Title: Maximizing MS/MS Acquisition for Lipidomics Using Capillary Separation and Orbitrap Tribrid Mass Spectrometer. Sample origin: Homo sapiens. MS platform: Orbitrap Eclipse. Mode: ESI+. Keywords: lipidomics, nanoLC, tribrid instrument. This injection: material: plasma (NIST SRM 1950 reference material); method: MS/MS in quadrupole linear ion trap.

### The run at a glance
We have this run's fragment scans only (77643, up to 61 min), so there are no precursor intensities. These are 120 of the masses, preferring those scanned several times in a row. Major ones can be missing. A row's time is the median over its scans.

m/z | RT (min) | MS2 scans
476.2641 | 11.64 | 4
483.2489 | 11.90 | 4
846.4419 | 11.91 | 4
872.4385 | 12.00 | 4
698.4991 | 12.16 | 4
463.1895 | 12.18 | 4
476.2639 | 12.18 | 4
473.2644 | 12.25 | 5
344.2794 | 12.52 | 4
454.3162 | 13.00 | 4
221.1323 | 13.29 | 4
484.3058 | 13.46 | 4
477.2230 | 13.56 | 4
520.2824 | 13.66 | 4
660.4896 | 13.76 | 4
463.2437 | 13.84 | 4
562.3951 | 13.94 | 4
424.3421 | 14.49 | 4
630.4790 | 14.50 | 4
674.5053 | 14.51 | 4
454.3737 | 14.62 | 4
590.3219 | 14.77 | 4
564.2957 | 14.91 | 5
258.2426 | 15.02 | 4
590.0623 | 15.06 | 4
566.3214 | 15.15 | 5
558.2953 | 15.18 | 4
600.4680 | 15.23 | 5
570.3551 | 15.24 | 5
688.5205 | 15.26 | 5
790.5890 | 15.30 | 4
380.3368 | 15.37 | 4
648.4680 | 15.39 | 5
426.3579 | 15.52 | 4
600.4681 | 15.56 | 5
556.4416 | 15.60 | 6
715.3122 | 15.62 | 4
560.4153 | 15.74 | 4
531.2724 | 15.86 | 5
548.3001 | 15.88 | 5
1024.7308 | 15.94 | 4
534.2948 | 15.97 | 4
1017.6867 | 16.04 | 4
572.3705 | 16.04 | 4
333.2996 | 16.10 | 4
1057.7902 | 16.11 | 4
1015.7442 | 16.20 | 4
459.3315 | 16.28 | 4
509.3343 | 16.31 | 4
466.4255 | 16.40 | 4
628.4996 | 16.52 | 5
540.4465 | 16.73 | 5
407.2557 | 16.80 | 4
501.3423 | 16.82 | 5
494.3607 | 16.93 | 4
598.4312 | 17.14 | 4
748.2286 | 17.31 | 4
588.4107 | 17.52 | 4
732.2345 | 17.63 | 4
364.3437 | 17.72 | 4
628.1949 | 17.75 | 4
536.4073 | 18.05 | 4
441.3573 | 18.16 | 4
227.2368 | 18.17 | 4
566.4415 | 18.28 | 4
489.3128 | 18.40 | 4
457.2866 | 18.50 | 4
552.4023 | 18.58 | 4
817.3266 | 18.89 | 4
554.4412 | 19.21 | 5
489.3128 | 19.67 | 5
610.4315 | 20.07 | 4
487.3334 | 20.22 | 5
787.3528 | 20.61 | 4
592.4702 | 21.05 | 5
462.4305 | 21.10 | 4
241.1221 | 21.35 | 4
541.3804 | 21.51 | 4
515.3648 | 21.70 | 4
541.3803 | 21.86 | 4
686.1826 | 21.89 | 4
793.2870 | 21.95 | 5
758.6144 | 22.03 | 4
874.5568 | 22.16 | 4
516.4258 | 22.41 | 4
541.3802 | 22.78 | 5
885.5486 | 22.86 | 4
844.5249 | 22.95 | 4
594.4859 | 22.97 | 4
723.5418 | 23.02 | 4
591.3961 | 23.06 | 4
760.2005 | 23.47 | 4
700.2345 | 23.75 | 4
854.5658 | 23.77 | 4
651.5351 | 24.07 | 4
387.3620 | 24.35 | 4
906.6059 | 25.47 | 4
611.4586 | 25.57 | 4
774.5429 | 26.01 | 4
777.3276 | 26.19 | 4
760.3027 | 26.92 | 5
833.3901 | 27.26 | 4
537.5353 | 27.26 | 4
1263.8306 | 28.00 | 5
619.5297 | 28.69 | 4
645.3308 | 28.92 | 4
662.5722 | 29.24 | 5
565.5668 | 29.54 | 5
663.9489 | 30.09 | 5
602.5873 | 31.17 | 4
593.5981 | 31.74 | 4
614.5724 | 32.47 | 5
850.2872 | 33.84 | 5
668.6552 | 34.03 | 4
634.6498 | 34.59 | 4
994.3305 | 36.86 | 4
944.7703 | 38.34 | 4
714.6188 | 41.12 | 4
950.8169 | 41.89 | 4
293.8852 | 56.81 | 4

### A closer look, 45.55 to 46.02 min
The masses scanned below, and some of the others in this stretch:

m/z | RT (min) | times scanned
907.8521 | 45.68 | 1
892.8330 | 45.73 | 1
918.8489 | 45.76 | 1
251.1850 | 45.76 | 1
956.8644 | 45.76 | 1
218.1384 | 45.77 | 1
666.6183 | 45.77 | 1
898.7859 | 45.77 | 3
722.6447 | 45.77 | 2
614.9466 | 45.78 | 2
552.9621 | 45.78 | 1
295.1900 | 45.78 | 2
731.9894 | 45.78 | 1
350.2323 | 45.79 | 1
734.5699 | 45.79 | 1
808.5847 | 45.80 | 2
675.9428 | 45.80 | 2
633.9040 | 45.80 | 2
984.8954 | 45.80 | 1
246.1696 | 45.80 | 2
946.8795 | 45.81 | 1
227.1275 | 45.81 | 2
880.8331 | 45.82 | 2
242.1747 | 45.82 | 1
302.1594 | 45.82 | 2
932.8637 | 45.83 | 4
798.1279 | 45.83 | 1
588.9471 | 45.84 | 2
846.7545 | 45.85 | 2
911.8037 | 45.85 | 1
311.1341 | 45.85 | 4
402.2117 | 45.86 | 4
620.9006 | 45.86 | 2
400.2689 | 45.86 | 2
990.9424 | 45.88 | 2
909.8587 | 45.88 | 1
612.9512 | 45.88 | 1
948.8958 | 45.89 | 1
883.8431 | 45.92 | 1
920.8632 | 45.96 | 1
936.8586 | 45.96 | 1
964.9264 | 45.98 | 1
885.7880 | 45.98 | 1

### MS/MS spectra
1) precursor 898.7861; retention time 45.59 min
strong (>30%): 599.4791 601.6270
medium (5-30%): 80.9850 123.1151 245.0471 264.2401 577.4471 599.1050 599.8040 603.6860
Ion formula probably C57H104NO6+.

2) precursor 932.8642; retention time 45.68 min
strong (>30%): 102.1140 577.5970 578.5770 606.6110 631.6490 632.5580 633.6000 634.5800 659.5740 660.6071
Ion formula probably C59H114NO6+.

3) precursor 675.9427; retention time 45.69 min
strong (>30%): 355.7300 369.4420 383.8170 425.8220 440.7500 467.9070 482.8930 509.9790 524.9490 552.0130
Likely inorganic or metal-containing ion. (p = 0.65)

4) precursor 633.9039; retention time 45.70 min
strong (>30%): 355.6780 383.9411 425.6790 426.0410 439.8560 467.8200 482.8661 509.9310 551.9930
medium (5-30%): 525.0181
Likely inorganic or metal-containing ion. (p = 0.65)

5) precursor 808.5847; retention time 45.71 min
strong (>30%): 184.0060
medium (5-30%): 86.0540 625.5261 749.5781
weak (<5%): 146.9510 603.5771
Ion formula probably C46H83NO8P+. (p = 0.60)

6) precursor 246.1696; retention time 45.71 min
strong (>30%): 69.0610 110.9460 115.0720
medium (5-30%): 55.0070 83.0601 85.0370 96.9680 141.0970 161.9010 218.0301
Ion formula probably C12H24NO4+. Much of the strong signal is not assigned to this ion.

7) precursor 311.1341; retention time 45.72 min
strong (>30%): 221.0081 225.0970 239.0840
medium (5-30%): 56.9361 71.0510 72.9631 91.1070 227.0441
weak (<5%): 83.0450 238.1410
Likely siloxane background ion. A better scan would help confirm this. (p = 0.93)

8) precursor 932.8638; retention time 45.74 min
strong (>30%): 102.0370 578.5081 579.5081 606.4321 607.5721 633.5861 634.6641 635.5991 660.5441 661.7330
Ion formula probably C59H114NO6+. Much of the strong signal is not assigned to this ion.

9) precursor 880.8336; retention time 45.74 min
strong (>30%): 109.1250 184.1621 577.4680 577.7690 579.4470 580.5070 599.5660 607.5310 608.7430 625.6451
Ion formula probably C55H110NO6+. Much of the strong signal is not assigned to this ion.

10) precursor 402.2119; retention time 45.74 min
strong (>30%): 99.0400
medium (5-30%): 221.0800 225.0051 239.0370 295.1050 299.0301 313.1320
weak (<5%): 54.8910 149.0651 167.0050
Likely siloxane background ion. A better scan would help confirm this. (p = 0.93)

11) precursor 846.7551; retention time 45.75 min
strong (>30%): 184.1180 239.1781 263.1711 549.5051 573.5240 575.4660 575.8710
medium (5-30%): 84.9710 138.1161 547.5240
Fragment formulas: 575.4660 C36H63O5+, 573.5240 C38H69O3+, 239.1781 C18H23+. Ion formula probably C53H100NO6+.

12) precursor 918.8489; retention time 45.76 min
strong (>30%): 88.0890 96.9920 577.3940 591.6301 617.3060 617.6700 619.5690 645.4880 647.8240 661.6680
The ion is C58H112NO6+.

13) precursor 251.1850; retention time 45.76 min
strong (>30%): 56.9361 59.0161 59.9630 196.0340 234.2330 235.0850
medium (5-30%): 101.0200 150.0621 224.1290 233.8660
No confident formula. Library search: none.

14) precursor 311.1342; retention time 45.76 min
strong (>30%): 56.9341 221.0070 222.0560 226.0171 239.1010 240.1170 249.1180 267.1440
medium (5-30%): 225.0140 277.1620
Likely siloxane background ion. A better scan would help confirm this. (p = 0.93)

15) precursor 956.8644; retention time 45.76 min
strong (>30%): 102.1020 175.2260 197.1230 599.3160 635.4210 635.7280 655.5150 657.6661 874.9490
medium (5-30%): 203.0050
Ion formula probably C61H114NO6+. Much of the strong signal is not assigned to this ion.

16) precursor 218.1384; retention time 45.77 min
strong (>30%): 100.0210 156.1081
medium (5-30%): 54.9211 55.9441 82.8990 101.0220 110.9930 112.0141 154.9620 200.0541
Ion formula probably C10H20NO4+. A better scan would help confirm this. Much of the strong signal is not assigned to this ion.

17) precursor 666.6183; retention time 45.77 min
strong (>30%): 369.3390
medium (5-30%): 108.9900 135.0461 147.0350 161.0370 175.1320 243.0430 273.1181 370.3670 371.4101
The ion is C45H80NO2+. (p = 0.98) Likely class: Steroids and steroid derivatives. A better scan would help confirm this.

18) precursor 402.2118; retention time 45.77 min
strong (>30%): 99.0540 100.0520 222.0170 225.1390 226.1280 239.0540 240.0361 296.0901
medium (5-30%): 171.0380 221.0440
Likely siloxane background ion. A better scan would help confirm this. (p = 0.93)

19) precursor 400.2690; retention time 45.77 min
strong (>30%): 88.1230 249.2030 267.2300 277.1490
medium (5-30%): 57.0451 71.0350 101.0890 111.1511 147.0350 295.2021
Ion formula probably C21H38NO6+. Much of the strong signal is not assigned to this ion.

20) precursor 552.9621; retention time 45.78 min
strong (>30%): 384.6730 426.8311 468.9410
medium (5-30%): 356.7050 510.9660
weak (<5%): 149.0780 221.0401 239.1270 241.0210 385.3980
Likely inorganic or metal-containing ion. (p = 0.65)

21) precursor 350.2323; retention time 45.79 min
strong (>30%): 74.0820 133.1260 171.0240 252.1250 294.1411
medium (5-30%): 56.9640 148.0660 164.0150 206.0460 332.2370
Ion formula probably C20H32NO4+. Much of the strong signal is not assigned to this ion.

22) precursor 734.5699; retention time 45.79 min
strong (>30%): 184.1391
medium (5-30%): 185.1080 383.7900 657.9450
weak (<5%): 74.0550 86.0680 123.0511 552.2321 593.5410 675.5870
Ion formula probably C40H81NO8P+.

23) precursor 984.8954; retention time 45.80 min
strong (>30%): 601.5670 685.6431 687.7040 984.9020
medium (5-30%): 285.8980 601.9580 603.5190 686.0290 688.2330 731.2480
Ion formula probably C63H118NO6+.

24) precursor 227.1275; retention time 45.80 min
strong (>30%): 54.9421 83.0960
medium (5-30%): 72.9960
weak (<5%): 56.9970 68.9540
Ion formula probably C12H19O4+. A better scan would help confirm this. Much of the strong signal is not assigned to this ion.

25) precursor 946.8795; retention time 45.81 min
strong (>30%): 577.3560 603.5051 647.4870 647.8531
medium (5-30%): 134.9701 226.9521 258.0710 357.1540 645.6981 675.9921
Ion formula probably C60H116NO6+. Much of the strong signal is not assigned to this ion.

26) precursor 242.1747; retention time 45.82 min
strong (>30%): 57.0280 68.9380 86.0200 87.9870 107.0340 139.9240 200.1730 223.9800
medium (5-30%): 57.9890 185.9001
No confident formula. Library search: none.

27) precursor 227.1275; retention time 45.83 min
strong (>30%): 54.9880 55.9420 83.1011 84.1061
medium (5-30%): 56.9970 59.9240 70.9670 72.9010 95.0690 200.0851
Ion formula probably C12H19O4+. A better scan would help confirm this. Much of the strong signal is not assigned to this ion.

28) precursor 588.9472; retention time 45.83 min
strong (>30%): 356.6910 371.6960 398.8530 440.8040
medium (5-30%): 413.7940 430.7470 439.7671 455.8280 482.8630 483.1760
Likely inorganic or metal-containing ion. (p = 0.65)

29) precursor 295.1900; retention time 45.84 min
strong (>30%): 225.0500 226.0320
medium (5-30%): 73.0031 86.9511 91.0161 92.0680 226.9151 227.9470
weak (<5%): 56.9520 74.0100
Likely siloxane background ion. A better scan would help confirm this. (p = 0.93)

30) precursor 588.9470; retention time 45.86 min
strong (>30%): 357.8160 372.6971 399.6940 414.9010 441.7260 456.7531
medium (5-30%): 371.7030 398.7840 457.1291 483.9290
Likely inorganic or metal-containing ion. (p = 0.65)

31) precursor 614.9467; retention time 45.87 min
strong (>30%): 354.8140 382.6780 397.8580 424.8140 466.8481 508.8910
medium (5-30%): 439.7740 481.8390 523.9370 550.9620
Likely inorganic or metal-containing ion. (p = 0.65)

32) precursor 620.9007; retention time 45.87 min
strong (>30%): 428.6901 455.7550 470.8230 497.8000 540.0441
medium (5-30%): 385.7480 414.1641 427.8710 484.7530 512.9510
Likely inorganic or metal-containing ion. (p = 0.65)

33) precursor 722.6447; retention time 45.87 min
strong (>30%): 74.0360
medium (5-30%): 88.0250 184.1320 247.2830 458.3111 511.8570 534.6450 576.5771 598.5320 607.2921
Candidate ion formulas, none certain: C48H84NO3+ 0.16. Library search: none.

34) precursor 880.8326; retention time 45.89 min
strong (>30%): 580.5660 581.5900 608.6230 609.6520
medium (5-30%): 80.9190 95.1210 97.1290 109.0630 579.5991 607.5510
Peaks explained: 609.6520 C41H85O2+, 580.5660 C37H74NO3+. The ion is C55H110NO6+. (p = 0.94) Likely class: Glycerolipids.

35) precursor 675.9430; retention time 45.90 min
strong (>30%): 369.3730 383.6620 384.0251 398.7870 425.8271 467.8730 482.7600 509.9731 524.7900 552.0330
Likely inorganic or metal-containing ion. (p = 0.65)

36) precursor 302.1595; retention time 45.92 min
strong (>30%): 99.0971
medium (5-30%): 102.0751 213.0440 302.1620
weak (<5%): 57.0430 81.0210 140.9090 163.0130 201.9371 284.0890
The ion is C14H24NO6+. A better scan would help confirm this. Much of the strong signal is not assigned to this ion.

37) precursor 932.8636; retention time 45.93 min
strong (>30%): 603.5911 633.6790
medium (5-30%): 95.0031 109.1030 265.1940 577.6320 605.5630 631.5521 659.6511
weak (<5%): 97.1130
Ion formula probably C59H114NO6+.

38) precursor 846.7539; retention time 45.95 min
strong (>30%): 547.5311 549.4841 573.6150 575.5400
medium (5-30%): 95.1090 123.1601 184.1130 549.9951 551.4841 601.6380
Peaks explained: 575.5400 C38H71O3+, 549.4841 C35H65O4+. The ion is C53H100NO6+. (p = 0.92)

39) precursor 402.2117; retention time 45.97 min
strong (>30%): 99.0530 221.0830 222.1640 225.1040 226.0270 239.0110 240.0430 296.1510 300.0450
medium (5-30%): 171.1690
Likely siloxane background ion. A better scan would help confirm this. (p = 0.93)

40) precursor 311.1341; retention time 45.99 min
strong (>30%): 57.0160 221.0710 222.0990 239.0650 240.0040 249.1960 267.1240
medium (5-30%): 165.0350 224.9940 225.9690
Likely siloxane background ion. A better scan would help confirm this. (p = 0.93)

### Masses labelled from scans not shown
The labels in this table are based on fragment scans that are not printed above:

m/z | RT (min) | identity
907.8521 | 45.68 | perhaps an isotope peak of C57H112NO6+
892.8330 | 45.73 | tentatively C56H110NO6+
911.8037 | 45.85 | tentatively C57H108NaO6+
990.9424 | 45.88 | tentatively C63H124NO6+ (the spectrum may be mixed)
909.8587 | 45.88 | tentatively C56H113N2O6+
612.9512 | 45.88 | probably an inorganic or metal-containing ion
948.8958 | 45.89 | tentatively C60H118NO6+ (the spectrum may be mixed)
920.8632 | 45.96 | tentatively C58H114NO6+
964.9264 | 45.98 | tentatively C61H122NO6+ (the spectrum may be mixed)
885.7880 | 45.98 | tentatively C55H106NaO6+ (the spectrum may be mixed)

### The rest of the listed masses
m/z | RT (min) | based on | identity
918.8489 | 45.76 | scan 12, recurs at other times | probably C58H112NO6+ (perhaps background, or a peak's tail)
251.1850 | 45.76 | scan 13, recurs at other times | no label (perhaps background, or a peak's tail)
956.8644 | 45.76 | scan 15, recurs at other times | tentatively C61H114NO6+ (the spectrum may be mixed) (perhaps background, or a peak's tail)
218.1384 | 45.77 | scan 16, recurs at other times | tentatively C10H20NO4+ (the spectrum may be mixed) (perhaps background, or a peak's tail)
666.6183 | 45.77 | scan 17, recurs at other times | probably C45H80NO2+ (perhaps background, or a peak's tail)
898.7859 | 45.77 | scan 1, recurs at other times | tentatively C57H104NO6+ (perhaps background, or a peak's tail)
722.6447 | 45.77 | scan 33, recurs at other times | no label (perhaps background, or a peak's tail)
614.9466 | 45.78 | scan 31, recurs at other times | probably an inorganic or metal-containing ion (perhaps background, or a peak's tail)
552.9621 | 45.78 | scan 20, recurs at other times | probably an inorganic or metal-containing ion (perhaps background, or a peak's tail)
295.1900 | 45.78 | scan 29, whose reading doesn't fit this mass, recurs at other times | no label (perhaps background, or a peak's tail)
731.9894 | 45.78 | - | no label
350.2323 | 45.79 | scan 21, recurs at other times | tentatively C20H32NO4+ (the spectrum may be mixed) (perhaps background, or a peak's tail)
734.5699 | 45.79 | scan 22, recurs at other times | tentatively C40H81NO8P+ (perhaps background, or a peak's tail)
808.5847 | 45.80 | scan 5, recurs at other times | tentatively C46H83NO8P+ (perhaps background, or a peak's tail)
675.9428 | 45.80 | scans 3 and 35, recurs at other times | probably an inorganic or metal-containing ion (perhaps background, or a peak's tail)
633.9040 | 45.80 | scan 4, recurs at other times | probably an inorganic or metal-containing ion (perhaps background, or a peak's tail)
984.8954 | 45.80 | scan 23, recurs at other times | tentatively C63H118NO6+ (perhaps background, or a peak's tail)
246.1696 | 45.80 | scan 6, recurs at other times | tentatively C12H24NO4+ (the spectrum may be mixed) (perhaps background, or a peak's tail)
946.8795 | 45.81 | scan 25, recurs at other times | tentatively C60H116NO6+ (the spectrum may be mixed) (perhaps background, or a peak's tail)
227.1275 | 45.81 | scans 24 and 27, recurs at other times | tentatively C12H19O4+ (the spectrum may be mixed) (perhaps background, or a peak's tail)
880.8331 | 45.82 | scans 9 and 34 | tentatively C55H110NO6+ (the spectrum may be mixed)
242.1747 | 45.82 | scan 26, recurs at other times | no label (perhaps background, or a peak's tail)
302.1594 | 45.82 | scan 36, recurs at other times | probably C14H24NO6+ (the spectrum may be mixed) (perhaps background, or a peak's tail)
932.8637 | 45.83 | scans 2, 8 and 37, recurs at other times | tentatively C59H114NO6+ (perhaps background, or a peak's tail)
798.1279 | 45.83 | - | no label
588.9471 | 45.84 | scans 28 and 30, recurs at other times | probably an inorganic or metal-containing ion (perhaps background, or a peak's tail)
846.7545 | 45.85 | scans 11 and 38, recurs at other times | tentatively C53H100NO6+ (perhaps background, or a peak's tail)
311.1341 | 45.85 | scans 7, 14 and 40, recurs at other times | probably a siloxane background ion (perhaps background, or a peak's tail)
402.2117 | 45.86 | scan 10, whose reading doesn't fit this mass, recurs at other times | no label (perhaps background, or a peak's tail)
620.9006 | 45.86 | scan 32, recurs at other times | probably an inorganic or metal-containing ion (perhaps background, or a peak's tail)
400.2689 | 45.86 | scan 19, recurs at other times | tentatively C21H38NO6+ (the spectrum may be mixed) (perhaps background, or a peak's tail)
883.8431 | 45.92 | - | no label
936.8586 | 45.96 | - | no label